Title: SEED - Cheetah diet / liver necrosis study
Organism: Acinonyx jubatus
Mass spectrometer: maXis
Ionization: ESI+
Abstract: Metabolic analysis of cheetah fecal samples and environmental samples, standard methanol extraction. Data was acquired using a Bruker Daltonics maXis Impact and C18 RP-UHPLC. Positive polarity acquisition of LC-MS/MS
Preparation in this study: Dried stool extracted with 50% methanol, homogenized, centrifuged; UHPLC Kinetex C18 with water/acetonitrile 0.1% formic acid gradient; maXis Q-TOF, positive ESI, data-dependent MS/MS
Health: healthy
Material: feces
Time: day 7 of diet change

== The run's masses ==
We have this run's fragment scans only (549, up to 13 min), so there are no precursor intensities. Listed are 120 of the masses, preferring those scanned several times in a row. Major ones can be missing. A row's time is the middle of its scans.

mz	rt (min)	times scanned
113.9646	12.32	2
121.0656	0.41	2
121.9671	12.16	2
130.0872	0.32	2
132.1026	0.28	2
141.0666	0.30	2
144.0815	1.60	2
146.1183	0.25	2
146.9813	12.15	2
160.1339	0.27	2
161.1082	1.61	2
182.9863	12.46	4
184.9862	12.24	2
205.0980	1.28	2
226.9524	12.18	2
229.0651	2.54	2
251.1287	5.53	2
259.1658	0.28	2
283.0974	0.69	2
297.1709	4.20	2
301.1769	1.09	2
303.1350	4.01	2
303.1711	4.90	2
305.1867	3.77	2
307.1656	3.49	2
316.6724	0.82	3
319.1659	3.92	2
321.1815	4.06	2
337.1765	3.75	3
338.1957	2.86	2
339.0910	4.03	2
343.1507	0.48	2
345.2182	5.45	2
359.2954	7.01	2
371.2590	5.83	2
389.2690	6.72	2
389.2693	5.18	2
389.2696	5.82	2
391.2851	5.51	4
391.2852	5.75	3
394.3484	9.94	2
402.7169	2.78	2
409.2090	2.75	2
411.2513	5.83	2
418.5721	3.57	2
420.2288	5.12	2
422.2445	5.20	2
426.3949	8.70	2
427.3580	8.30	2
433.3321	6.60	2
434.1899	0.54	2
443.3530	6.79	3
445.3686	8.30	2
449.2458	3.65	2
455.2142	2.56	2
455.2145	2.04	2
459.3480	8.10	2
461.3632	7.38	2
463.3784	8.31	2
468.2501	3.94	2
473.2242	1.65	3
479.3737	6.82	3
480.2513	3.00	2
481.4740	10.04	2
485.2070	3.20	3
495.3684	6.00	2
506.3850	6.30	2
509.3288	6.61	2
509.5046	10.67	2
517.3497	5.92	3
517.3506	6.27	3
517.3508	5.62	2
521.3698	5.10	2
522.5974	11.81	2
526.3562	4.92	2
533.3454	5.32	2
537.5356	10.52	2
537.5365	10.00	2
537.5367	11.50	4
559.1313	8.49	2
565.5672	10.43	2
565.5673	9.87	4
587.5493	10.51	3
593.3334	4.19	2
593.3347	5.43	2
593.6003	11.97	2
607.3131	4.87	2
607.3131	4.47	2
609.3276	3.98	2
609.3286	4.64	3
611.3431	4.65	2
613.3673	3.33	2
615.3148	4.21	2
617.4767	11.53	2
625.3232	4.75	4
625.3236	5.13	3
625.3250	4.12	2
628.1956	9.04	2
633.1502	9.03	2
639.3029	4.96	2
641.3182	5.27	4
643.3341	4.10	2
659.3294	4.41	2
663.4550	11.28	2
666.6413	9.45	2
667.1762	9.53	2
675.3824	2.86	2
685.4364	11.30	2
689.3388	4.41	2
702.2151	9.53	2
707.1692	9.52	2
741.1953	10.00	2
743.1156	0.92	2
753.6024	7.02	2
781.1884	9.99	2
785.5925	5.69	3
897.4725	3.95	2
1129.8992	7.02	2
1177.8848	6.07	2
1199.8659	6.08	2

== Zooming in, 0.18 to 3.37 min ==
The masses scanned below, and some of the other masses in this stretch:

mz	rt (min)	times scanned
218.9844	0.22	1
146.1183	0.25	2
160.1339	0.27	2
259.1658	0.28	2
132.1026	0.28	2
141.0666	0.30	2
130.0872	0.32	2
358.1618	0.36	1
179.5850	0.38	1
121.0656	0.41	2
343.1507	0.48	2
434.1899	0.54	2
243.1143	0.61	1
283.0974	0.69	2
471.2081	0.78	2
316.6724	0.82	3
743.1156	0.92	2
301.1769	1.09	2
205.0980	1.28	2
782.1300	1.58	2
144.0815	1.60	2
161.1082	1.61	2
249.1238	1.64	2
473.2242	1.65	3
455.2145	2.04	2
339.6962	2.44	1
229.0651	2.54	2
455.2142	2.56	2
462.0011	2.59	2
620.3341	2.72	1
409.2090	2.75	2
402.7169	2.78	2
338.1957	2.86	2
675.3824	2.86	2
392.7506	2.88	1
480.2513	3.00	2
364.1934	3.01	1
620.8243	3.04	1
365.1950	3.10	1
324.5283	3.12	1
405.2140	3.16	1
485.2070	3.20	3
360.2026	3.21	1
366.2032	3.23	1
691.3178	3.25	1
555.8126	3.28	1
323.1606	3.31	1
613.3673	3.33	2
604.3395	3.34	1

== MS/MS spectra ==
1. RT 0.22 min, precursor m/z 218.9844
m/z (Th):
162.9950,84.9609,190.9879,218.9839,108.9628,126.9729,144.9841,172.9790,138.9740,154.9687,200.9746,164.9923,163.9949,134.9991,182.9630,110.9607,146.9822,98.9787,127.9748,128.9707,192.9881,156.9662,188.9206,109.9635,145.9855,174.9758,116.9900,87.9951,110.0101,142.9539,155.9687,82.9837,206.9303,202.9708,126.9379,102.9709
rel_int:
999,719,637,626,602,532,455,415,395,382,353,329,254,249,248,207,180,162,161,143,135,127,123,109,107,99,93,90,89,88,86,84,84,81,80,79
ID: Reads as inorganic or metal-containing ion. Confidence 0.80.

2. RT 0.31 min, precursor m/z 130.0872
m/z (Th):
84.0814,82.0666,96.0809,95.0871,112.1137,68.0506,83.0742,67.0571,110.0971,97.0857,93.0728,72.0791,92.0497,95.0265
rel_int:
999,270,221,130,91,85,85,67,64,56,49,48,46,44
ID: C6H12NO2+; most likely C6H11NO2 as [M+H]+. No structure assigned. This scan alone may not settle the call. Confidence 0.87.
Ranked candidates for C6H11NO2 [M+H]+:
N-Methyl-L-proline, CN1CCCC1C(=O)O: 0.10
not listed: 0.90
Peak formulas, by exact mass:
68.0506 C4H6N+
84.0814 C5H10N+

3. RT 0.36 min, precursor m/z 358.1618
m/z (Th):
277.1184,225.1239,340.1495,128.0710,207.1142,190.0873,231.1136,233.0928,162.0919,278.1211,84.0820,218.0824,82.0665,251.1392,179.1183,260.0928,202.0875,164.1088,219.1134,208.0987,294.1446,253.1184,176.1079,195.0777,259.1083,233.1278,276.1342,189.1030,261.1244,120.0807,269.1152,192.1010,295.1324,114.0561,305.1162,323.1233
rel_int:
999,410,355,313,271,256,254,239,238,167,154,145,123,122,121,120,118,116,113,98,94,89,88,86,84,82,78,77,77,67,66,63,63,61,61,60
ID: C15H24N3O7+; most likely C15H23N3O7 as [M+H]+. No structure assigned. Confidence 0.77. Class: Carboxylic acids and derivatives.
Peak formulas, by exact mass:
82.0665 C5H8N+
84.0820 C5H10N+
114.0561 C5H8NO2+
120.0807 C8H10N+
128.0710 C6H10NO2+
162.0919 C10H12NO+
164.1088 C10H14NO+
176.1079 C11H14NO+
179.1183 C10H15N2O+
189.1030 C11H13N2O+
190.0873 C11H12NO2+
195.0777 C9H11N2O3+
202.0875 C12H12NO2+
207.1142 C11H15N2O2+
208.0987 C11H14NO3+
218.0824 C12H12NO3+
219.1134 C12H15N2O2+
225.1239 C11H17N2O3+
231.1136 C13H15N2O2+
233.0928 C12H13N2O3+
251.1392 C13H19N2O3+
253.1184 C12H17N2O4+
259.1083 C14H15N2O3+
260.0928 C14H14NO4+
261.1244 C14H17N2O3+
269.1152 C12H17N2O5+
276.1342 C14H18N3O3+
277.1184 C14H17N2O4+
305.1162 C15H17N2O5+

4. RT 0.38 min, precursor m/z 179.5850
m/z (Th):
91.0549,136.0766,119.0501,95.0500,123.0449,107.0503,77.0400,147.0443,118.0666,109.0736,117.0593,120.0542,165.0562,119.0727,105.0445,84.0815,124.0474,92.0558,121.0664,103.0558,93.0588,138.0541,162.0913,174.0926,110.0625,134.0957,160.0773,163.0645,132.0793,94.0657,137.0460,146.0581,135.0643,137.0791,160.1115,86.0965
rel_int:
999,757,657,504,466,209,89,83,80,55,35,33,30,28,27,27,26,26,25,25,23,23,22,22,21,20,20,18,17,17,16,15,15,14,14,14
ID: Not annotated.

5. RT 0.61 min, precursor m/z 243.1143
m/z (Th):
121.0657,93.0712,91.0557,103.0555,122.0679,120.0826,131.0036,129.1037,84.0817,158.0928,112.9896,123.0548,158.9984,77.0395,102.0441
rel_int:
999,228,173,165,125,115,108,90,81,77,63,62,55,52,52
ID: By mass alone: 121.0657 C8H9O+, 103.0555 C8H7+, 93.0712 C7H9+, 84.0817 C5H10N+, 77.0395 C6H5+. Ranked ion formulas (unconfirmed): C12H20O3P+ 0.30; C14H15N2O2+ 0.13.

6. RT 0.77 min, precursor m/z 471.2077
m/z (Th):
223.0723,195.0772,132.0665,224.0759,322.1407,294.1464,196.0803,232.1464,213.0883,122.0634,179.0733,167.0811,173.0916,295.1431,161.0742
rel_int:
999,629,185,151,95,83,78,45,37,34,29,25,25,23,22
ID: By mass alone: 132.0665 C5H10NO3+. Ranked ion formulas (unconfirmed): C24H31N4O4S+ 0.10.

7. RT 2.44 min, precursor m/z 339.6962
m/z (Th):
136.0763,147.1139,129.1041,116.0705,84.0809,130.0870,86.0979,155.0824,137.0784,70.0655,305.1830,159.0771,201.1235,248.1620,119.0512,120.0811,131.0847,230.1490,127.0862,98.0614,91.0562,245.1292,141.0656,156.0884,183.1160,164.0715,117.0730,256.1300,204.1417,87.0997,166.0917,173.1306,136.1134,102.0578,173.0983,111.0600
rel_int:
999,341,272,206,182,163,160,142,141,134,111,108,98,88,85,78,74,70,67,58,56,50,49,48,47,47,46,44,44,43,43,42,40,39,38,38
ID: By mass alone: 130.0870 C6H12NO2+, 120.0811 C8H10N+, 116.0705 C5H10NO2+, 98.0614 C5H8NO+, 84.0809 C5H10N+, 70.0655 C4H8N+. Commonly read as 84.0809 (lysine or pipecolate immonium), though other structures fit.

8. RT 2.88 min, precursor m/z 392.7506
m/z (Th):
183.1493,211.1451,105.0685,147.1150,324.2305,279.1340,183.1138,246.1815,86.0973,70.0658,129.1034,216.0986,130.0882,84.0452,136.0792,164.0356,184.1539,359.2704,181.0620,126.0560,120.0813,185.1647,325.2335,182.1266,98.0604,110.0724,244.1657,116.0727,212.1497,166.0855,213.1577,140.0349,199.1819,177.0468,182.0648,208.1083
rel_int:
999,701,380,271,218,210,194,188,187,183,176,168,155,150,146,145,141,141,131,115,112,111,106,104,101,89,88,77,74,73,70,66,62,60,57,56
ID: By mass alone: 140.0349 C6H6NO3+, 129.1034 C6H13N2O+, 126.0560 C6H8NO2+, 120.0813 C8H10N+, 86.0973 C5H12N+, 84.0452 C4H6NO+, 70.0658 C4H8N+. Commonly read as 86.0973 (leucine or isoleucine immonium), 84.0452 (glutamate or glutamine fragment), 70.0658 (proline immonium), though other structures fit.

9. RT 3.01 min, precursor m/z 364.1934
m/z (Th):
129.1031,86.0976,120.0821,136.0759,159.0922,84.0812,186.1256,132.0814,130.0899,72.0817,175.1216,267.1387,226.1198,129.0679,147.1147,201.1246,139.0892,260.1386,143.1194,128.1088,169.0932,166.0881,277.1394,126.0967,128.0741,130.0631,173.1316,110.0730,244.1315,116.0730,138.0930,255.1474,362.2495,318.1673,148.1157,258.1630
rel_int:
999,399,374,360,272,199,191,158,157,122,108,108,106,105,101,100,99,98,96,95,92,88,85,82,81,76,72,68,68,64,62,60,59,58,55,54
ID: By mass alone: 159.0922 C10H11N2+, 143.1194 C7H15N2O+, 138.0930 C8H12NO+, 132.0814 C9H10N+, 129.1031 C6H13N2O+, 120.0821 C8H10N+, 86.0976 C5H12N+, 84.0812 C5H10N+, 72.0817 C4H10N+. Commonly read as 159.0922 (tryptophan immonium), 120.0821 (phenylalanine immonium), 86.0976 (leucine or isoleucine immonium), though other structures fit.

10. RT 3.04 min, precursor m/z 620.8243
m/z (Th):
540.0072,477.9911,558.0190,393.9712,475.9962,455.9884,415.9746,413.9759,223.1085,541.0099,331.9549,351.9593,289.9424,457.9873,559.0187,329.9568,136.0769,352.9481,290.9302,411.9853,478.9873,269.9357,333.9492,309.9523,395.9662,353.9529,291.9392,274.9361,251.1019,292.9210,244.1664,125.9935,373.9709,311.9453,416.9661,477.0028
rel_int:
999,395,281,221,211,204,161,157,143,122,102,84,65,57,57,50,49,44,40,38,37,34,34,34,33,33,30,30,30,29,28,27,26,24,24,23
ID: Reads as inorganic or metal-containing ion. Confidence 0.80.

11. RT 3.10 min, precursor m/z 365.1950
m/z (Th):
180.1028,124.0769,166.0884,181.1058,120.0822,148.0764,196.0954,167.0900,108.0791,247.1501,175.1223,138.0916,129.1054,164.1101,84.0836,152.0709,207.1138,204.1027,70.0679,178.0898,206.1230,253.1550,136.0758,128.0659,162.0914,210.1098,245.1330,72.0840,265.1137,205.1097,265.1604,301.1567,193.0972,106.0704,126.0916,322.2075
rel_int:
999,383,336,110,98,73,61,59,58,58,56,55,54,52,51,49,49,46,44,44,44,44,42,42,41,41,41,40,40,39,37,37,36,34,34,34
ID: By mass alone: 124.0769 C7H10NO+, 120.0822 C8H10N+.

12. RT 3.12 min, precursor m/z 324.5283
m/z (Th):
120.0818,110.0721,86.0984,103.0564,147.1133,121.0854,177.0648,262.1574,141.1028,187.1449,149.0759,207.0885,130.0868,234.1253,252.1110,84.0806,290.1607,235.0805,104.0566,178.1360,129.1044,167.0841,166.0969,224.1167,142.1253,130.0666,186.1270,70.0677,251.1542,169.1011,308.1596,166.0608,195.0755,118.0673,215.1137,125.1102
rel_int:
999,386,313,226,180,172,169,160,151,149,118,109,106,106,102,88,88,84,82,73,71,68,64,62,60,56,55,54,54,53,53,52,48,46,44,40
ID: By mass alone: 120.0818 C8H10N+, 84.0806 C5H10N+. Commonly read as 120.0818 (phenylalanine immonium), though other structures fit.

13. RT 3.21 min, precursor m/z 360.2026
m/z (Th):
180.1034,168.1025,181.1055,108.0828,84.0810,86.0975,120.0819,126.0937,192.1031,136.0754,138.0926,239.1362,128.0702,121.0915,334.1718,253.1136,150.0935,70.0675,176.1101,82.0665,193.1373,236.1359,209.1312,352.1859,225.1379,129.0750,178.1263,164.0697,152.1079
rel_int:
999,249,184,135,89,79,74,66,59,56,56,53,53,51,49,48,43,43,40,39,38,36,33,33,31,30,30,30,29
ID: By mass alone: 138.0926 C8H12NO+, 120.0819 C8H10N+, 86.0975 C5H12N+, 84.0810 C5H10N+.

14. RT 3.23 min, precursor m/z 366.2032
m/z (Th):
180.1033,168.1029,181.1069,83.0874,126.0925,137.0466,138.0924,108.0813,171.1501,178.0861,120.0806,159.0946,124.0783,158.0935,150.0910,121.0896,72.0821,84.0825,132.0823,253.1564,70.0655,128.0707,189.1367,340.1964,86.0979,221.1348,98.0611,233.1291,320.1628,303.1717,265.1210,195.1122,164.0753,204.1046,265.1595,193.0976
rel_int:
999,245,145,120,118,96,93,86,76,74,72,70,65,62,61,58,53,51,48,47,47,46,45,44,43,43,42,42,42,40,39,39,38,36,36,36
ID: C18H28N3O5+; most likely C18H27N3O5 as [M+H]+. No structure assigned. Confidence 0.72.
Peak formulas, by exact mass:
70.0655 C4H8N+
72.0821 C4H10N+
98.0611 C5H8NO+
108.0813 C7H10N+
120.0806 C8H10N+
126.0925 C7H12NO+
128.0707 C6H10NO2+
132.0823 C9H10N+
138.0924 C8H12NO+
158.0935 C6H12N3O2+
168.1029 C9H14NO2+
171.1501 C9H19N2O+
180.1033 C10H14NO2+
221.1348 C17H17+
233.1291 C13H17N2O2+
253.1564 C13H21N2O3+
320.1628 C16H22N3O4+

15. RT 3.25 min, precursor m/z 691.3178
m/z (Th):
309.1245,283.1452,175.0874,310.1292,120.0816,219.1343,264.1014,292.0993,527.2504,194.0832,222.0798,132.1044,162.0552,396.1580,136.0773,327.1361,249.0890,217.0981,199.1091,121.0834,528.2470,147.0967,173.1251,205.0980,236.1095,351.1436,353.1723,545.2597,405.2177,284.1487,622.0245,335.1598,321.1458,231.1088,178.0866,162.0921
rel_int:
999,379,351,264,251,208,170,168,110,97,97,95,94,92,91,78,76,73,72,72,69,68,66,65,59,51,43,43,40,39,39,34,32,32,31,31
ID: Ion formula probably C33H47N4O12+. Confidence 0.71.
Peak formulas, by exact mass:
120.0816 C8H10N+
136.0773 C8H10NO+
162.0552 C9H8NO2+
175.0874 C10H11N2O+
194.0832 C10H12NO3+
199.1091 C9H15N2O3+
205.0980 C11H13N2O2+
217.0981 C12H13N2O2+
219.1343 C9H19N2O4+
236.1095 C16H14NO+
249.0890 C12H13N2O4+
283.1452 C17H19N2O2+
309.1245 C18H17N2O3+
327.1361 C18H19N2O4+
353.1723 C17H25N2O6+
396.1580 C21H22N3O5+
528.2470 C25H38NO11+
545.2597 C26H41O12+

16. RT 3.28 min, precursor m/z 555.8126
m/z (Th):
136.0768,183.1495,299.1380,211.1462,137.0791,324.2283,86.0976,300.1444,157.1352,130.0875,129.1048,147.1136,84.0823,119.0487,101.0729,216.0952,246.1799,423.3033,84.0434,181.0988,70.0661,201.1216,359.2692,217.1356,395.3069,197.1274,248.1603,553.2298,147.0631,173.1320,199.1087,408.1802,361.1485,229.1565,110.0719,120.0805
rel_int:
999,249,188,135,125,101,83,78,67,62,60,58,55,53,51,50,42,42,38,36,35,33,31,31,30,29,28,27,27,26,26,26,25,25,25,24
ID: By mass alone: 157.1352 C8H17N2O+, 147.1136 C6H15N2O2+, 136.0768 C8H10NO+, 130.0875 C6H12NO2+, 86.0976 C5H12N+. Commonly read as 136.0768 (tyrosine immonium), though other structures fit.

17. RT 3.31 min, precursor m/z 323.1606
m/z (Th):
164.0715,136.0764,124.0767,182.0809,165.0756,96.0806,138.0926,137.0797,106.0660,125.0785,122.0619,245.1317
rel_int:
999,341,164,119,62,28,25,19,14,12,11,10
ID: Ion formula probably C16H23N2O5+. Confidence 0.51.
Peak formulas, by exact mass:
124.0767 C7H10NO+
136.0764 C8H10NO+
164.0715 C9H10NO2+

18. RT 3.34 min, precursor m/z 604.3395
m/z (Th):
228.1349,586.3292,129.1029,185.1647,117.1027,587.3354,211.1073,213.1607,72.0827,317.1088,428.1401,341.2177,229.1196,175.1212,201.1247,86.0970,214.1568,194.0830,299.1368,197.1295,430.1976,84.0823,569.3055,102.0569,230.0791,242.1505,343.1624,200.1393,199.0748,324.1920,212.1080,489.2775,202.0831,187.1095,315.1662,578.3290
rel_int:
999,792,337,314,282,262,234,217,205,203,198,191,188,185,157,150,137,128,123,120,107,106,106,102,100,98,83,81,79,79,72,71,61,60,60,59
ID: Neutral losses: H2O to 586.3292, H2O + NH3 to 569.3055. By mass alone: 117.1027 C5H13N2O+, 86.0970 C5H12N+. Commonly read as 86.0970 (leucine or isoleucine immonium), though other structures fit. Ranked ion formulas (unconfirmed): C35H46N3O6+ 0.41.

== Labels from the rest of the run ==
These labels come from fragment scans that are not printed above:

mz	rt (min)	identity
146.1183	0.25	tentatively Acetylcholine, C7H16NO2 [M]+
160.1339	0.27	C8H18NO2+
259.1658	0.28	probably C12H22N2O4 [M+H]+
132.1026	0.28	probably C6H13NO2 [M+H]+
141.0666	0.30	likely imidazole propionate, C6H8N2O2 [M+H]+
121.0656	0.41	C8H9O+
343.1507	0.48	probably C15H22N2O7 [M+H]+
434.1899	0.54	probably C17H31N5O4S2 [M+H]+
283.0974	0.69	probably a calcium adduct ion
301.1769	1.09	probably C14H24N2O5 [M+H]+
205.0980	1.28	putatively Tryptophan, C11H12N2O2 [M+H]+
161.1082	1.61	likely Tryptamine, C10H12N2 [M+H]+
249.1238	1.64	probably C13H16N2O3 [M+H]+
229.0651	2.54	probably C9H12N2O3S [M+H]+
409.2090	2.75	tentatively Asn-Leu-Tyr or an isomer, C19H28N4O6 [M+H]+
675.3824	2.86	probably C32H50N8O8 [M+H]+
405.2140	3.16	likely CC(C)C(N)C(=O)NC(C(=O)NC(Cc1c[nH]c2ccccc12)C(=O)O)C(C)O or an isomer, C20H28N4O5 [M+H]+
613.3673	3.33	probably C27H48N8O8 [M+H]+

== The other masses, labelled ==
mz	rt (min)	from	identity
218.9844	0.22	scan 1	probably an inorganic or metal-containing ion
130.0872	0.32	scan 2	probably C6H11NO2 [M+H]+
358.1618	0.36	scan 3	probably C15H23N3O7 [M+H]+
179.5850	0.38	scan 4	unknown
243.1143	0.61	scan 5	unknown
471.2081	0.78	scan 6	unknown
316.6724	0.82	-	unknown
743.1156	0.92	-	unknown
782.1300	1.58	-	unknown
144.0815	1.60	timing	probably [M+H-NH3]+ of the molecule that gives 161.1082 (likely Tryptamine)
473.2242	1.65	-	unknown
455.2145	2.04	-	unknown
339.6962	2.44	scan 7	unknown
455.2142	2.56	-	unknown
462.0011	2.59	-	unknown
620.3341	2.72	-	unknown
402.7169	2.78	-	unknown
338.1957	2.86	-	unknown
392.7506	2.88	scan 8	unknown
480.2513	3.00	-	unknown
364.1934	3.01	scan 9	unknown
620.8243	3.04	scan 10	probably an inorganic or metal-containing ion
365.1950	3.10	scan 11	unknown
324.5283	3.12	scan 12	unknown
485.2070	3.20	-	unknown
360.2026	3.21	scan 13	unknown
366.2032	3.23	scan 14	probably C18H27N3O5 [M+H]+
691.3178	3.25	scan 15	tentatively C33H47N4O12+
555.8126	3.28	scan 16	unknown
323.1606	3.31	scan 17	tentatively C16H23N2O5+
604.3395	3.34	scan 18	unknown

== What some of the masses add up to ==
- At 1.61 min, 2 masses probably come from one molecule, likely Tryptamine (C10H12N2): 161.1082 [M+H]+ and 144.0815 [M+H-NH3]+.